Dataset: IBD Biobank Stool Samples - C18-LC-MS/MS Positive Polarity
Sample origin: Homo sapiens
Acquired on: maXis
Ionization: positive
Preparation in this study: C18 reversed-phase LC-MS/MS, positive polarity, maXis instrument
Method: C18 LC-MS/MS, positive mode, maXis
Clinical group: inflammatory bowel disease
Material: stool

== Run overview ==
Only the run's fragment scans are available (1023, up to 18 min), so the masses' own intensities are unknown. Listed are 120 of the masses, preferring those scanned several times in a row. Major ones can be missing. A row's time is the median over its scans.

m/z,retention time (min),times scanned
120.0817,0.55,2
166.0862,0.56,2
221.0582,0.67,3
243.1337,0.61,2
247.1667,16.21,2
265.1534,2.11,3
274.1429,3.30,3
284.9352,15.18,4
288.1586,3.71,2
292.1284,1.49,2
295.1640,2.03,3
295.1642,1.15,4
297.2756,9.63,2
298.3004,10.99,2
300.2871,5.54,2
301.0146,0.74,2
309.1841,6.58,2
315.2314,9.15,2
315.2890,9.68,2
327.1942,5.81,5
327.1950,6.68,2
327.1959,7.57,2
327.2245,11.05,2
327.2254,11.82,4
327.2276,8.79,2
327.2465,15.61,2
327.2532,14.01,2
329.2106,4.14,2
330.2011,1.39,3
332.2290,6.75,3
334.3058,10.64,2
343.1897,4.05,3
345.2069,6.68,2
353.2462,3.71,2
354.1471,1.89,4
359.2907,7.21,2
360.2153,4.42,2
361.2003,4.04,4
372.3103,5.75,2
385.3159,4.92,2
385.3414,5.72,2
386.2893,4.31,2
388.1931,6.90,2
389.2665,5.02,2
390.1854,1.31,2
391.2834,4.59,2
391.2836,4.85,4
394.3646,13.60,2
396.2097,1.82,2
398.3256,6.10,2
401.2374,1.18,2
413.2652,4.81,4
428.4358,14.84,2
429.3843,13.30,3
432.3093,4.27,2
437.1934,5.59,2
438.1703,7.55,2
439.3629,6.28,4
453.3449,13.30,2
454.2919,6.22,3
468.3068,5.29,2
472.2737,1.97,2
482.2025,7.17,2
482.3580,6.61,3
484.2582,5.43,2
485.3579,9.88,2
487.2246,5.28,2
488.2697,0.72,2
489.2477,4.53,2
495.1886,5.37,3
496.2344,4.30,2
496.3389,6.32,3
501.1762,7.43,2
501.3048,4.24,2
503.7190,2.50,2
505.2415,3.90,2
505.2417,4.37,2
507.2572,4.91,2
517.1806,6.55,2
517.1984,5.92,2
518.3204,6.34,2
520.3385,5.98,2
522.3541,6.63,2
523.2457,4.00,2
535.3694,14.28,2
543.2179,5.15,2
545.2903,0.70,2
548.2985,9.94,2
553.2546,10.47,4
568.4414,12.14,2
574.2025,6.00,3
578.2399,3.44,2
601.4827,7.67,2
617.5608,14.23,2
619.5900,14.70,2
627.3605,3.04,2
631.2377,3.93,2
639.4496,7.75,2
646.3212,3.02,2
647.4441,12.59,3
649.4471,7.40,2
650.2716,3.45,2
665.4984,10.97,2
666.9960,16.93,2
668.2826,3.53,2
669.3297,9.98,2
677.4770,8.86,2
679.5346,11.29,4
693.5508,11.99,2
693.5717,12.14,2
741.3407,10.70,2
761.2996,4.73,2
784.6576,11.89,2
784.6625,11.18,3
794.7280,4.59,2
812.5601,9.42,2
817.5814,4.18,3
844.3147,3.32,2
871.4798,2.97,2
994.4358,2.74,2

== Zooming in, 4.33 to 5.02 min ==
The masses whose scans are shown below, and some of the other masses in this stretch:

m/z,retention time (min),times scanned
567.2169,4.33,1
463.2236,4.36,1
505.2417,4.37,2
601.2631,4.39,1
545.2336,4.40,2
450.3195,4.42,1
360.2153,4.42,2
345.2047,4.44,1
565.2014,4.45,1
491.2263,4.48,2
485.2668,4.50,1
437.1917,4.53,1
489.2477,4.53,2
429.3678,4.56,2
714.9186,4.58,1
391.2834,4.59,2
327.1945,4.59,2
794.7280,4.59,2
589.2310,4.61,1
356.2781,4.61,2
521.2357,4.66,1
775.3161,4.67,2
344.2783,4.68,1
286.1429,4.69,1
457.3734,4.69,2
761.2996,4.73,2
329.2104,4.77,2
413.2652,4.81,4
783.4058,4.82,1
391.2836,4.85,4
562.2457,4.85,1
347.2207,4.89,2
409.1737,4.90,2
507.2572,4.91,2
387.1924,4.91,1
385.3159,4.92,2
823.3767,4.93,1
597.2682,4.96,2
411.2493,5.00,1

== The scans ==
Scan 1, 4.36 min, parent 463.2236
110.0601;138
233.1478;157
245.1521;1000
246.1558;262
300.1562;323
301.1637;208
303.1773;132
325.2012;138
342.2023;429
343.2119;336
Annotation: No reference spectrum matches. No confident formula. Low-mass fragments fit 110.0601 C6H8NO+.

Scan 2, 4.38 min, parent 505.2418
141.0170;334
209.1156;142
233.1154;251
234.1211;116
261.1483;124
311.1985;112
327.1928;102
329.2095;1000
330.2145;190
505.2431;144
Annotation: Tentative composition C27H37O9+. Estimated probability 0.71.
Peak assignments:
  141.0170 = C6H5O4+
  209.1156 = C12H17O3+
  233.1154 = C14H17O3+
  261.1483 = C16H21O3+
  311.1985 = C21H27O2+
  327.1928 = C21H27O3+
  329.2095 = C21H29O3+
  505.2431 = C27H37O9+ (precursor)

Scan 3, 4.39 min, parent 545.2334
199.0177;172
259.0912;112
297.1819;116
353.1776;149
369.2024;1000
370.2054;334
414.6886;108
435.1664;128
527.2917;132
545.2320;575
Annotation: Tentative composition C27H38NaO10+. Estimated probability 0.53.
Peak assignments:
  259.0912 = C13H16NaO4+
  353.1776 = C15H29O9+
  369.2024 = C21H30NaO4+
  545.2320 = C27H38NaO10+ (precursor)

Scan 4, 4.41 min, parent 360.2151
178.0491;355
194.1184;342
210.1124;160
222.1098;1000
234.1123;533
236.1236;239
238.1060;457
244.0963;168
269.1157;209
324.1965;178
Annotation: Tentative composition C21H30NO4+. A better scan would help confirm this. Estimated probability 0.78.
Peak assignments:
  178.0491 = C9H8NO3+
  210.1124 = C11H16NO3+
  222.1098 = C12H16NO3+
  234.1123 = C13H16NO3+
  238.1060 = C12H16NO4+
  244.0963 = C14H14NO3+
  324.1965 = C21H26NO2+ (2 H2O lost)

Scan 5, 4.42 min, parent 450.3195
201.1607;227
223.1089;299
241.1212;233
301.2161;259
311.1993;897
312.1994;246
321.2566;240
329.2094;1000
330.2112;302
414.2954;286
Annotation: Tentative composition C26H44NO5+. Some main peaks are unassigned, so the spectrum may be mixed.

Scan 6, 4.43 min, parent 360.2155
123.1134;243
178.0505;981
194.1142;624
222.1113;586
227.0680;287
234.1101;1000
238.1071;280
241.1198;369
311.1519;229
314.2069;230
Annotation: Tentative composition C21H30NO4+.

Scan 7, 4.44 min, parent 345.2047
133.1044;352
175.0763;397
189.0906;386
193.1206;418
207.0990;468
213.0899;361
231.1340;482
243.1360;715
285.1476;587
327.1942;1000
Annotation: C21H29O4+; most likely C21H28O4 as [M+H]+. No structure assigned. Estimated probability 0.85.
Peak assignments:
  189.0906 = C12H13O2+
  193.1206 = C12H17O2+
  207.0990 = C12H15O3+
  213.0899 = C14H13O2+
  243.1360 = C16H19O2+
  285.1476 = C18H21O3+ (C3H8O lost)
  327.1942 = C21H27O3+ (H2O lost)
Candidates for C21H28O4 [M+H]+, with the chance of each:
  11-Nor-9-carboxy-.DELTA.9-THC, CCCCCc1cc(O)c2c(c1)OC(C)(C)C1CCC(C(=O)O)=CC21 (28%)
  Triptobenzene H, COc1c(C(C)C)cc(O)c2c1CCC1C(C)=C(C(=O)O)CCC21C (9%)
  other (63%)

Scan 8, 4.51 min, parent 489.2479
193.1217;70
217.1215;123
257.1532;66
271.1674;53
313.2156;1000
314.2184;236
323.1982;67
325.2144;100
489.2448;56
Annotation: Tentative composition C27H37O8+. Estimated probability 0.77.
Peak assignments:
  193.1217 = C12H17O2+
  217.1215 = C14H17O2+
  257.1532 = C17H21O2+
  271.1674 = C18H23O2+
  313.2156 = C21H29O2+
  323.1982 = C22H27O2+
  325.2144 = C22H29O2+
  489.2448 = C27H37O8+ (precursor)

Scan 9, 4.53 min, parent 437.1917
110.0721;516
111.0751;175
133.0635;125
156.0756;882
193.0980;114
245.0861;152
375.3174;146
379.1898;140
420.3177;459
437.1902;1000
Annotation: Tentative composition C24H30NaO6+. Another ion of the same compound would help confirm this.

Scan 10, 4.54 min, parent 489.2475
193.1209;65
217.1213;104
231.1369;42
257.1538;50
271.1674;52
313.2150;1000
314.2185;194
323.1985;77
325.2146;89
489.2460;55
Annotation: Tentative composition C27H37O8+. Estimated probability 0.77.
Peak assignments:
  193.1209 = C12H17O2+
  217.1213 = C14H17O2+
  231.1369 = C15H19O2+
  257.1538 = C17H21O2+
  271.1674 = C18H23O2+
  313.2150 = C21H29O2+
  323.1985 = C22H27O2+
  325.2146 = C22H29O2+
  489.2460 = C27H37O8+ (precursor)

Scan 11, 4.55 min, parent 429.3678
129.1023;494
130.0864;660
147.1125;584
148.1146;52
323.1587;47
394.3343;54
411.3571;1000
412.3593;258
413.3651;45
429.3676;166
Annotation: C24H49N2O4+; most likely C24H48N2O4 as [M+H]+. No structure assigned. Estimated probability 0.96. Likely class: Carboxylic acids and derivatives.
Peak assignments:
  129.1023 = C6H13N2O+
  130.0864 = C6H12NO2+
  147.1125 = C6H15N2O2+
  411.3571 = C24H47N2O3+ (H2O lost)
  429.3676 = C24H49N2O4+ (precursor)
Candidates for C24H48N2O4 [M+H]+, with the chance of each:
  6-amino-2-(12-hydroxyoctadecanoylamino)hexanoic acid, CCCCCCC(O)CCCCCCCCCCC(=O)NC(CCCCN)C(=O)O (18%)
  CCCCCCCCCCCCCCCC(O)CC(=O)NC(CCCCN)C(=O)O (in silico) (16%)
  other (66%)

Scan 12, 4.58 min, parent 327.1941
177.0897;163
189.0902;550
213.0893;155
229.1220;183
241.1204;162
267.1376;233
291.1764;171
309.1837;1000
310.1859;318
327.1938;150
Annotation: Ion formula C21H27O3+; adduct and structure open. Estimated probability 1.00.
Peak assignments:
  177.0897 = C11H13O2+
  189.0902 = C12H13O2+
  213.0893 = C14H13O2+
  229.1220 = C15H17O2+ (C6H10O lost)
  241.1204 = C16H17O2+ (C5H10O lost)
  267.1376 = C18H19O2+ (C3H8O lost)
  309.1837 = C21H25O2+ (H2O lost)
  327.1938 = C21H27O3+ (precursor)

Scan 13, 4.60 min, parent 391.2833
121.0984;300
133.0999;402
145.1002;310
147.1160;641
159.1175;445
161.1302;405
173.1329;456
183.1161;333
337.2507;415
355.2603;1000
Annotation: C24H39O4+; most likely C24H38O4 as [M+H]+. No structure assigned. Estimated probability 0.78.
Peak assignments:
  133.0999 = C10H13+
  145.1002 = C11H13+
  147.1160 = C11H15+
  183.1161 = C14H15+
  337.2507 = C24H33O+ (3 H2O lost)
  355.2603 = C24H35O2+ (2 H2O lost)
Candidates, with the chance of each:
  CC(CCC(=O)O)C1CCC2C3CC(=O)C4CC(O)CCC4(C)C3CCC12C as [M+H]+ (16%)
  3beta,7beta-Dihydroxychol-5-en-24-oic Acid, CC(CCC(=O)O)C1CCC2C3C(O)C=C4CC(O)CCC4(C)C3CCC12C as [M+H]+ (6%)
  Muricholic acid, CC(CCC(=O)O)C1CCC2C3C(O)C(O)C4CC(O)CCC4(C)C3CCC12C as [M+H-H2O]+ (4%)
  12alpha-hydroxy-3-oxo-5beta-cholan-24-oate, CC(CCC(=O)O)C1CCC2C3CCC4CC(=O)CCC4(C)C3CC(O)C12C as [M+H]+ (4%)
  other (70%)

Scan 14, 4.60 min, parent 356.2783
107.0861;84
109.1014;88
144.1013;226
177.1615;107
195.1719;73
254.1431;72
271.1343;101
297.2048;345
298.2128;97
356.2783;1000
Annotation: Tentative composition C20H38NO4+.

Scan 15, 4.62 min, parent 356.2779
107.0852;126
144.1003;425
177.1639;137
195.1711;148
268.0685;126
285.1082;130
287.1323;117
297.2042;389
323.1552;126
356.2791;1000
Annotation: C20H38NO4+; most likely C20H37NO4 as [M+H]+. No structure assigned.

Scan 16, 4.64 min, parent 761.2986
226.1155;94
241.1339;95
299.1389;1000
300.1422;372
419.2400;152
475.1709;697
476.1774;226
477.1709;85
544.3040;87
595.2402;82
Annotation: C39H45N4O12+; most likely C39H44N4O12 as [M+H]+. No structure assigned. A better scan would help confirm this. Estimated probability 0.76.
Peak assignments:
  241.1339 = C15H17N2O+
  299.1389 = C17H19N2O3+
  476.1774 = C26H26N3O6+
  544.3040 = C34H42NO5+
Candidates for C39H44N4O12 [M+H]+, with the chance of each:
  Bilirubin glucuronide, C=CC1=C(C)C(=Cc2[nH]c(Cc3[nH]c(C=C4NC(=O)C(C)=C4C=C)c(C)c3CCC(=O)O)c(CCC(=O)OC3OC(C(=O)O)C(O)C(O)C3O)c2C)NC1=O (17%)
  mono(glucosyluronic acid)bilirubin, C=CC1=C(C)C(=Cc2[nH]c(Cc3[nH]c(C=C4NC(=O)C(C)=C4C=C)c(C)c3CCC(=O)OC3OC(C(=O)O)C(O)C(O)C3O)c(CCC(=O)O)c2C)NC1=O (15%)
  other (68%)

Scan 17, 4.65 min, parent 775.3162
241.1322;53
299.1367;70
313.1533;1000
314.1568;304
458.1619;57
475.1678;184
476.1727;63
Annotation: C40H47N4O12+; most likely C40H46N4O12 as [M+H]+. No structure assigned. Estimated probability 0.92.
Peak assignments:
  241.1322 = C15H17N2O+
  299.1367 = C17H19N2O3+
  313.1533 = C18H21N2O3+
  458.1619 = C20H28NO11+

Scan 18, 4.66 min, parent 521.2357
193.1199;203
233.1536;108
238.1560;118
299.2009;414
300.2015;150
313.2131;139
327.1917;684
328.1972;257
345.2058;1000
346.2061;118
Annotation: C27H37O10+; most likely C27H36O10 as [M+H]+. No structure assigned. Estimated probability 0.77.
Peak assignments:
  193.1199 = C12H17O2+
  233.1536 = C15H21O2+
  238.1560 = C14H22O3+•
  299.2009 = C20H27O2+
  313.2131 = C21H29O2+
  327.1917 = C21H27O3+
  345.2058 = C21H29O4+
Candidates for C27H36O10 [M+H]+, with the chance of each:
  CCCCCc1cc(O)c2c(c1)OC(C)(C)C1CCC(C(=O)OC3OC(C(=O)O)C(O)C(O)C3O)=CC21 (39%)
  CCCCCc1cc(OC2OC(C(=O)O)C(O)C(O)C2O)c2c(c1)OC(C)(C)C1CCC(C(=O)O)=CC21 (5%)
  other (56%)

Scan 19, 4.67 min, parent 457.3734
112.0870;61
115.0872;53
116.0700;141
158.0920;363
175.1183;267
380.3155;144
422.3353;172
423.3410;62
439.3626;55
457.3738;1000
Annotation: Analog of FA 18:1 amide of arginine; mass difference +18.0106, +H2O. That gives C24H49N4O4+. Most simply water added: a hydrated form, or a less dehydrated ion of the same compound, position undetermined. Treat the relationship as a lead only.
Peak assignments:
  112.0870 = C5H10N3+
  116.0700 = C5H10NO2+
  158.0920 = C6H12N3O2+
  175.1183 = C6H15N4O2+
  380.3155 = C23H42NO3+ (CH7N3O lost)
  422.3353 = C24H44N3O3+ (H2O + NH3 lost)
  439.3626 = C24H47N4O3+ (H2O lost)
  457.3738 = C24H49N4O4+ (precursor)

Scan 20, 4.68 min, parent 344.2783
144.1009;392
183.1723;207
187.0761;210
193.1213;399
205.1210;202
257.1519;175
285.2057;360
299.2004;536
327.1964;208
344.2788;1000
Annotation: Tentative composition C19H38NO4+. Some main peaks are unassigned, so the spectrum may be mixed.

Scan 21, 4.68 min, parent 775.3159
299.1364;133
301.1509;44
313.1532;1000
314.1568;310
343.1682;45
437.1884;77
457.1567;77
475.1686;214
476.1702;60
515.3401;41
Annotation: C40H47N4O12+; most likely C40H46N4O12 as [M+H]+. No structure assigned. Estimated probability 0.89.
Peak assignments:
  299.1364 = C17H19N2O3+
  313.1532 = C18H21N2O3+
  475.1686 = C23H27N2O9+
  515.3401 = C37H43N2+

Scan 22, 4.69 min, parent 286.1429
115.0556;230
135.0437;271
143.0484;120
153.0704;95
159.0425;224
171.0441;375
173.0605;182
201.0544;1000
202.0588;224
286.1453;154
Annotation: Ion formula C17H20NO3+; adduct and structure open. A better scan would help confirm this. Estimated probability 0.97.
Peak assignments:
  135.0437 = C8H7O2+
  143.0484 = C10H7O+
  159.0425 = C10H7O2+
  171.0441 = C11H7O2+
  201.0544 = C12H9O3+ (C5H11N lost)
  286.1453 = C17H20NO3+ (precursor)

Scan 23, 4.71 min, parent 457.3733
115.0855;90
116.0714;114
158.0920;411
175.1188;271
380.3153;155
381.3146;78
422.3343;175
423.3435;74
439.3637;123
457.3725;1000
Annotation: Level 3: related to FA 18:1 amide of arginine, with +H2O (+18.0106 Da). That gives C24H49N4O4+. The formula is firmer than the structure.
Peak assignments:
  115.0855 = C5H11N2O+
  158.0920 = C6H12N3O2+
  175.1188 = C6H15N4O2+
  380.3153 = C23H42NO3+ (CH7N3O lost)
  422.3343 = C24H44N3O3+ (H2O + NH3 lost)
  423.3435 = C24H45N3O3+•
  439.3637 = C24H47N4O3+ (H2O lost)
  457.3725 = C24H49N4O4+ (precursor)

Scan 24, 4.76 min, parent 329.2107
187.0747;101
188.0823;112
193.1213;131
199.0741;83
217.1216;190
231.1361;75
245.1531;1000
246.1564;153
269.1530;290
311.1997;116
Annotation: Ion formula C21H29O3+; adduct and structure open. Estimated probability 1.00.
Peak assignments:
  187.0747 = C12H11O2+
  188.0823 = C12H12O2+•
  193.1213 = C12H17O2+
  199.0741 = C13H11O2+
  217.1216 = C14H17O2+
  231.1361 = C15H19O2+ (C6H10O lost)
  245.1531 = C16H21O2+ (C5H8O lost)
  269.1530 = C18H21O2+ (C3H8O lost)
  311.1997 = C21H27O2+ (H2O lost)

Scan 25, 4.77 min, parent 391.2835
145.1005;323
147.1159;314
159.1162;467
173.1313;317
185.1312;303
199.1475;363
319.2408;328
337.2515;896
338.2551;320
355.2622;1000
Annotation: Ion formula C24H39O4+; adduct and structure open. Estimated probability 1.00. Likely class: Steroids and steroid derivatives.
Peak assignments:
  145.1005 = C11H13+
  147.1159 = C11H15+
  159.1162 = C12H15+
  173.1313 = C13H17+
  185.1312 = C14H17+
  199.1475 = C15H19+
  319.2408 = C24H31+
  337.2515 = C24H33O+ (3 H2O lost)
  355.2622 = C24H35O2+ (2 H2O lost)

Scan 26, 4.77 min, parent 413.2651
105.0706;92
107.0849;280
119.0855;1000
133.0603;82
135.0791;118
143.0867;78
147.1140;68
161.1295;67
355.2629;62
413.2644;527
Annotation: Tentative composition C24H38NaO4+. Estimated probability 0.54.
Peak assignments:
  107.0849 = C8H11+
  119.0855 = C9H11+
  135.0791 = C9H11O+
  355.2629 = C24H35O2+
  413.2644 = C24H38NaO4+ (precursor)

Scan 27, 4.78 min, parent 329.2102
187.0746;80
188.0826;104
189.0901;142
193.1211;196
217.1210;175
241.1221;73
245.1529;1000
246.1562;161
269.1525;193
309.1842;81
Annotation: Ion formula C21H29O3+; adduct and structure open. Estimated probability 1.00.
Peak assignments:
  187.0746 = C12H11O2+
  188.0826 = C12H12O2+•
  189.0901 = C12H13O2+
  193.1211 = C12H17O2+
  217.1210 = C14H17O2+
  241.1221 = C16H17O2+ (C5H12O lost)
  245.1529 = C16H21O2+ (C5H8O lost)
  269.1525 = C18H21O2+ (C3H8O lost)

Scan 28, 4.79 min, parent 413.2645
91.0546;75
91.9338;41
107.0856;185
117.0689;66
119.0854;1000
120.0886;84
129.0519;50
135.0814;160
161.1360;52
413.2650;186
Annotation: C24H38NaO4+; most likely C24H38O4 as [M+Na]+. No structure assigned. A better scan would help confirm this. Estimated probability 0.72.
Peak assignments:
  91.0546 = C7H7+
  107.0856 = C8H11+
  117.0689 = C9H9+
  119.0854 = C9H11+
  129.0519 = C4H10NaO3+
  413.2650 = C24H38NaO4+ (precursor)
Candidates for C24H38O4 [M+Na]+, with the chance of each:
  CC(CCC(=O)O)C1CCC2C3CC(=O)C4CC(O)CCC4(C)C3CCC12C (18%)
  7alpha-hydroxy-3-oxo-5beta-cholan-24-oate, CC(CCC(=O)O)C1CCC2C3C(O)CC4CC(=O)CCC4(C)C3CCC12C (10%)
  12alpha-hydroxy-3-oxo-5beta-cholan-24-oate, CC(CCC(=O)O)C1CCC2C3CCC4CC(=O)CCC4(C)C3CC(O)C12C (10%)
  other (62%)

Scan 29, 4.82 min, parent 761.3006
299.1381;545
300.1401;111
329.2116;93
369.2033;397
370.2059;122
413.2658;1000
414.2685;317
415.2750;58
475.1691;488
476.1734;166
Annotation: C39H45N4O12+; most likely C39H44N4O12 as [M+H]+. No structure assigned. A better scan would help confirm this. Estimated probability 0.71.
Peak assignments:
  299.1381 = C17H19N2O3+
Candidates for C39H44N4O12 [M+H]+, with the chance of each:
  Bilirubin glucuronide, C=CC1=C(C)C(=Cc2[nH]c(Cc3[nH]c(C=C4NC(=O)C(C)=C4C=C)c(C)c3CCC(=O)O)c(CCC(=O)OC3OC(C(=O)O)C(O)C(O)C3O)c2C)NC1=O (17%)
  mono(glucosyluronic acid)bilirubin, C=CC1=C(C)C(=Cc2[nH]c(Cc3[nH]c(C=C4NC(=O)C(C)=C4C=C)c(C)c3CCC(=O)OC3OC(C(=O)O)C(O)C(O)C3O)c(CCC(=O)O)c2C)NC1=O (15%)
  other (68%)

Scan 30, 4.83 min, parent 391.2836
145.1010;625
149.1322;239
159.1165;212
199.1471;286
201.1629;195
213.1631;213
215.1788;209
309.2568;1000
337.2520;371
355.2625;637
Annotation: Appears at about the same time as scan 28, and together they fit one molecule, C24H38O4, as [M+Na]+ there and [M+H]+ here. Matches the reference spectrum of 12-Ketolithocholic acid. Formula C24H38O4, ion [M+H]+, structure CC(CCC(=O)O)C1CCC2C3CCC4CC(O)CCC4(C)C3CC(=O)C12C. Belongs to Lipids and lipid-like molecules > Steroids and steroid derivatives.
Peak assignments:
  145.1010 = C11H13+
  149.1322 = C11H17+
  159.1165 = C12H15+
  199.1471 = C15H19+
  201.1629 = C15H21+
  213.1631 = C16H21+
  215.1788 = C16H23+
  309.2568 = C23H33+
  337.2520 = C24H33O+ (3 H2O lost)
  355.2625 = C24H35O2+ (2 H2O lost)

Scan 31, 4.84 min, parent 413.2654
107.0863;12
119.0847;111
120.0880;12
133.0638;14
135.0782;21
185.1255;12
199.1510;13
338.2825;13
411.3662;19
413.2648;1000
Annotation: Elutes with scan 30, and together they fit one molecule, C24H38O4, as [M+H]+ there and [M+Na]+ here. So this ion is probably C24H38NaO4+.
Peak assignments:
  119.0847 = C9H11+
  133.0638 = C9H9O+
  135.0782 = C7H12NaO+
  413.2648 = C24H38NaO4+ (precursor)

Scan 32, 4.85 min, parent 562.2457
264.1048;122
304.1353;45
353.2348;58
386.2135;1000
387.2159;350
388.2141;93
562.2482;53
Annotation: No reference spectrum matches. Candidate ion formulas, none certain: C29H40NO8S+ 0.23. Mass differences fit C6H8O6 to 386.2135.

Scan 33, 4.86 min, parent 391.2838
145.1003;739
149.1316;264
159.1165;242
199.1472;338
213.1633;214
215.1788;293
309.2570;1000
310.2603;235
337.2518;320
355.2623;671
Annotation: Elutes with scan 28, and the two masses fit one molecule, C24H38O4, as [M+Na]+ there and [M+H]+ here. 12-Ketolithocholic acid, C24H38O4, [M+H]+, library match (level 2). SMILES CC(CCC(=O)O)C1CCC2C3CCC4CC(O)CCC4(C)C3CC(=O)C12C.
Peak assignments:
  145.1003 = C11H13+
  149.1316 = C11H17+
  159.1165 = C12H15+
  199.1472 = C15H19+
  213.1633 = C16H21+
  215.1788 = C16H23+
  309.2570 = C23H33+
  337.2518 = C24H33O+ (3 H2O lost)
  355.2623 = C24H35O2+ (2 H2O lost)

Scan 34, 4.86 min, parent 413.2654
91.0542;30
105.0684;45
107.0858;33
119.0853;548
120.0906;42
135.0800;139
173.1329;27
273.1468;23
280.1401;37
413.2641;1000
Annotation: Appears at about the same time as scan 30, and together they fit one molecule, C24H38O4, as [M+H]+ there and [M+Na]+ here. So this ion is probably C24H38NaO4+.
Peak assignments:
  91.0542 = C7H7+
  105.0684 = C8H9+
  107.0858 = C8H11+
  119.0853 = C9H11+
  135.0800 = C9H11O+
  273.1468 = C17H21O3+
  413.2641 = C24H38NaO4+ (precursor)
Candidates for C24H38O4 [M+Na]+, with the chance of each:
  CC(CCC(=O)O)C1CCC2C3CC(=O)C4CC(O)CCC4(C)C3CCC12C (18%)
  7alpha-hydroxy-3-oxo-5beta-cholan-24-oate, CC(CCC(=O)O)C1CCC2C3C(O)CC4CC(=O)CCC4(C)C3CCC12C (10%)
  12alpha-hydroxy-3-oxo-5beta-cholan-24-oate, CC(CCC(=O)O)C1CCC2C3CCC4CC(=O)CCC4(C)C3CC(O)C12C (10%)
  other (62%)

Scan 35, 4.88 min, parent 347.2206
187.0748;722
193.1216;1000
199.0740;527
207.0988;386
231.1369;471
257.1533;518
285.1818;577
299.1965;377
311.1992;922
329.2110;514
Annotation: C21H31O4+; most likely C21H30O4 as [M+H]+. No structure assigned. Estimated probability 0.94.
Peak assignments:
  187.0748 = C12H11O2+
  193.1216 = C12H17O2+
  207.0988 = C12H15O3+
  231.1369 = C15H19O2+
  257.1533 = C17H21O2+ (C4H10O2 lost)
  285.1818 = C19H25O2+ (C2H6O2 lost)
  311.1992 = C21H27O2+ (2 H2O lost)
  329.2110 = C21H29O3+ (H2O lost)

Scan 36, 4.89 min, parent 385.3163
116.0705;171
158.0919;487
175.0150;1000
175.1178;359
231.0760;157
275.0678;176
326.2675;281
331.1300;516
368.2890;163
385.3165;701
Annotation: Ion formula C20H41N4O3+; adduct and structure open.

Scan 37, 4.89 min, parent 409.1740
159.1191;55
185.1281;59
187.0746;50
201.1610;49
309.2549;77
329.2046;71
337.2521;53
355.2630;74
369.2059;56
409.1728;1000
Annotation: Tentative composition C21H26N2NaO5+. Another ion of the same compound would help confirm this.

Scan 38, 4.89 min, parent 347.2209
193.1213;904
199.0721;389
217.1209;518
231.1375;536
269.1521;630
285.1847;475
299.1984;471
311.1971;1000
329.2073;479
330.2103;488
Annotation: Ion formula C21H31O4+; adduct and structure open. Estimated probability 1.00.
Peak assignments:
  193.1213 = C12H17O2+
  217.1209 = C14H17O2+
  231.1375 = C15H19O2+
  269.1521 = C18H21O2+
  285.1847 = C19H25O2+ (C2H6O2 lost)
  299.1984 = C20H27O2+ (CH4O2 lost)
  311.1971 = C21H27O2+ (2 H2O lost)
  329.2073 = C21H29O3+ (H2O lost)

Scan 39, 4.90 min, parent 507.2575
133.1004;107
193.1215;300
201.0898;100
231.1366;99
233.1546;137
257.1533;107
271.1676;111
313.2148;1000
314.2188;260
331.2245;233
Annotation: Tentative composition C27H39O9+. Estimated probability 0.66.
Peak assignments:
  133.1004 = C10H13+
  193.1215 = C12H17O2+
  201.0898 = C13H13O2+
  231.1366 = C15H19O2+
  257.1533 = C17H21O2+
  271.1676 = C18H23O2+
  313.2148 = C21H29O2+
  331.2245 = C21H31O3+

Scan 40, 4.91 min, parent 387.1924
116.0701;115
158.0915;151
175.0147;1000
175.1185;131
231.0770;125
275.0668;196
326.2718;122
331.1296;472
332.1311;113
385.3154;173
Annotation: Tentative composition C21H27N2O5+. A better scan would help confirm this.

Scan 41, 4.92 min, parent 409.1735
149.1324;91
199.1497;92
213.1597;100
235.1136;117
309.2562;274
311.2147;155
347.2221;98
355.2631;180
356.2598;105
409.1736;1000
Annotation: Tentative composition C21H26N2NaO5+. Another ion of the same compound would help confirm this.

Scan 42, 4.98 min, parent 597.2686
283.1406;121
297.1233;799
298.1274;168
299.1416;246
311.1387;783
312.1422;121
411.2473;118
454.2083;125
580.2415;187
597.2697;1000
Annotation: C34H37N4O6+; most likely C34H36N4O6 as [M+H]+. No structure assigned. Estimated probability 0.85. Likely class: Tetrapyrroles and derivatives. A better scan would help confirm this.
Peak assignments:
  297.1233 = C17H17N2O3+
  299.1416 = C22H19O+
  311.1387 = C18H19N2O3+
  454.2083 = C28H28N3O3+
  580.2415 = C34H34N3O6+ (NH3 lost)
  597.2697 = C34H37N4O6+ (precursor)

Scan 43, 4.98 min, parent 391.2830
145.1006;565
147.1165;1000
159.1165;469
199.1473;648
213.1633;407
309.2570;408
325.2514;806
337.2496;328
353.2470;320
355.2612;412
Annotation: Elutes with scan 28, and the two masses fit one molecule, C24H38O4, as [M+Na]+ there and [M+H]+ here. Formula C24H38O4, ion [M+H]+. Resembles 12-Ketolithocholic acid (C12CC(=O)C3(C)C(C(C)CCC(=O)O)CCC3C1CCC1CC(O)CCC12C) but not peak for peak; possibly an isomer.
Peak assignments:
  145.1006 = C11H13+
  147.1165 = C11H15+
  159.1165 = C12H15+
  199.1473 = C15H19+
  213.1633 = C16H21+
  309.2570 = C23H33+
  337.2496 = C24H33O+ (3 H2O lost)
  355.2612 = C24H35O2+ (2 H2O lost)

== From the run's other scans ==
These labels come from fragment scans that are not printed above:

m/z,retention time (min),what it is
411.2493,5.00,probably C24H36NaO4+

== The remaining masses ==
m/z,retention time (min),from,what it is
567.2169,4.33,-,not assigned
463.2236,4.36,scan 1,not assigned
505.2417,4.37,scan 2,tentatively C27H37O9+
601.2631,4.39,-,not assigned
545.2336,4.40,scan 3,tentatively C27H38NaO10+
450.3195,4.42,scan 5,tentatively C26H44NO5+ (the spectrum may be mixed)
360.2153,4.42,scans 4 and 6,tentatively C21H30NO4+
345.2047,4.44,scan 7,probably C21H28O4 [M+H]+
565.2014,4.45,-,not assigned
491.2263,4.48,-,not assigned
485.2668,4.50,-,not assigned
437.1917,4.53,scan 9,tentatively C24H30NaO6+
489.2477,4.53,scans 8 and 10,tentatively C27H37O8+
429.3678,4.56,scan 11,probably C24H48N2O4 [M+H]+
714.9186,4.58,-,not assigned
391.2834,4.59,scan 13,probably C24H38O4 [M+H]+
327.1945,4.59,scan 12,C21H27O3+
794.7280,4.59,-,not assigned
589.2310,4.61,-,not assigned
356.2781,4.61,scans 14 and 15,probably C20H37NO4 [M+H]+
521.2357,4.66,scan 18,probably C27H36O10 [M+H]+
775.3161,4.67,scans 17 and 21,probably C40H46N4O12 [M+H]+
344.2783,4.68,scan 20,tentatively C19H38NO4+ (the spectrum may be mixed)
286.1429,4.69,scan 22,probably C17H20NO3+
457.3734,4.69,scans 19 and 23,C24H49N4O4+
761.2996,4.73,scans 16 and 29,probably C39H44N4O12 [M+H]+
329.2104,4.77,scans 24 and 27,C21H29O3+
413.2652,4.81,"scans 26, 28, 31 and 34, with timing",probably [M+Na]+ of the molecule that gives 391.2836 (putatively 12-Ketolithocholic acid)
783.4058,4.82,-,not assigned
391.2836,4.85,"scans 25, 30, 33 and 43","putatively 12-Ketolithocholic acid, C24H38O4 [M+H]+"
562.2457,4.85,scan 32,not assigned
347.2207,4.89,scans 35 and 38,probably C21H30O4 [M+H]+
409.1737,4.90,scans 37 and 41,tentatively C21H26N2NaO5+
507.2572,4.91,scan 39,tentatively C27H39O9+
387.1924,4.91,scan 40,tentatively C21H27N2O5+
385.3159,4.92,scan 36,probably C20H41N4O3+
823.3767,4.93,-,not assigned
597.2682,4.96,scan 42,probably C34H36N4O6 [M+H]+

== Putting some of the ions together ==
- At 4.85 min, 2 masses probably come from one molecule, putatively 12-Ketolithocholic acid (C24H38O4): 391.2836 [M+H]+ and 413.2652 [M+Na]+.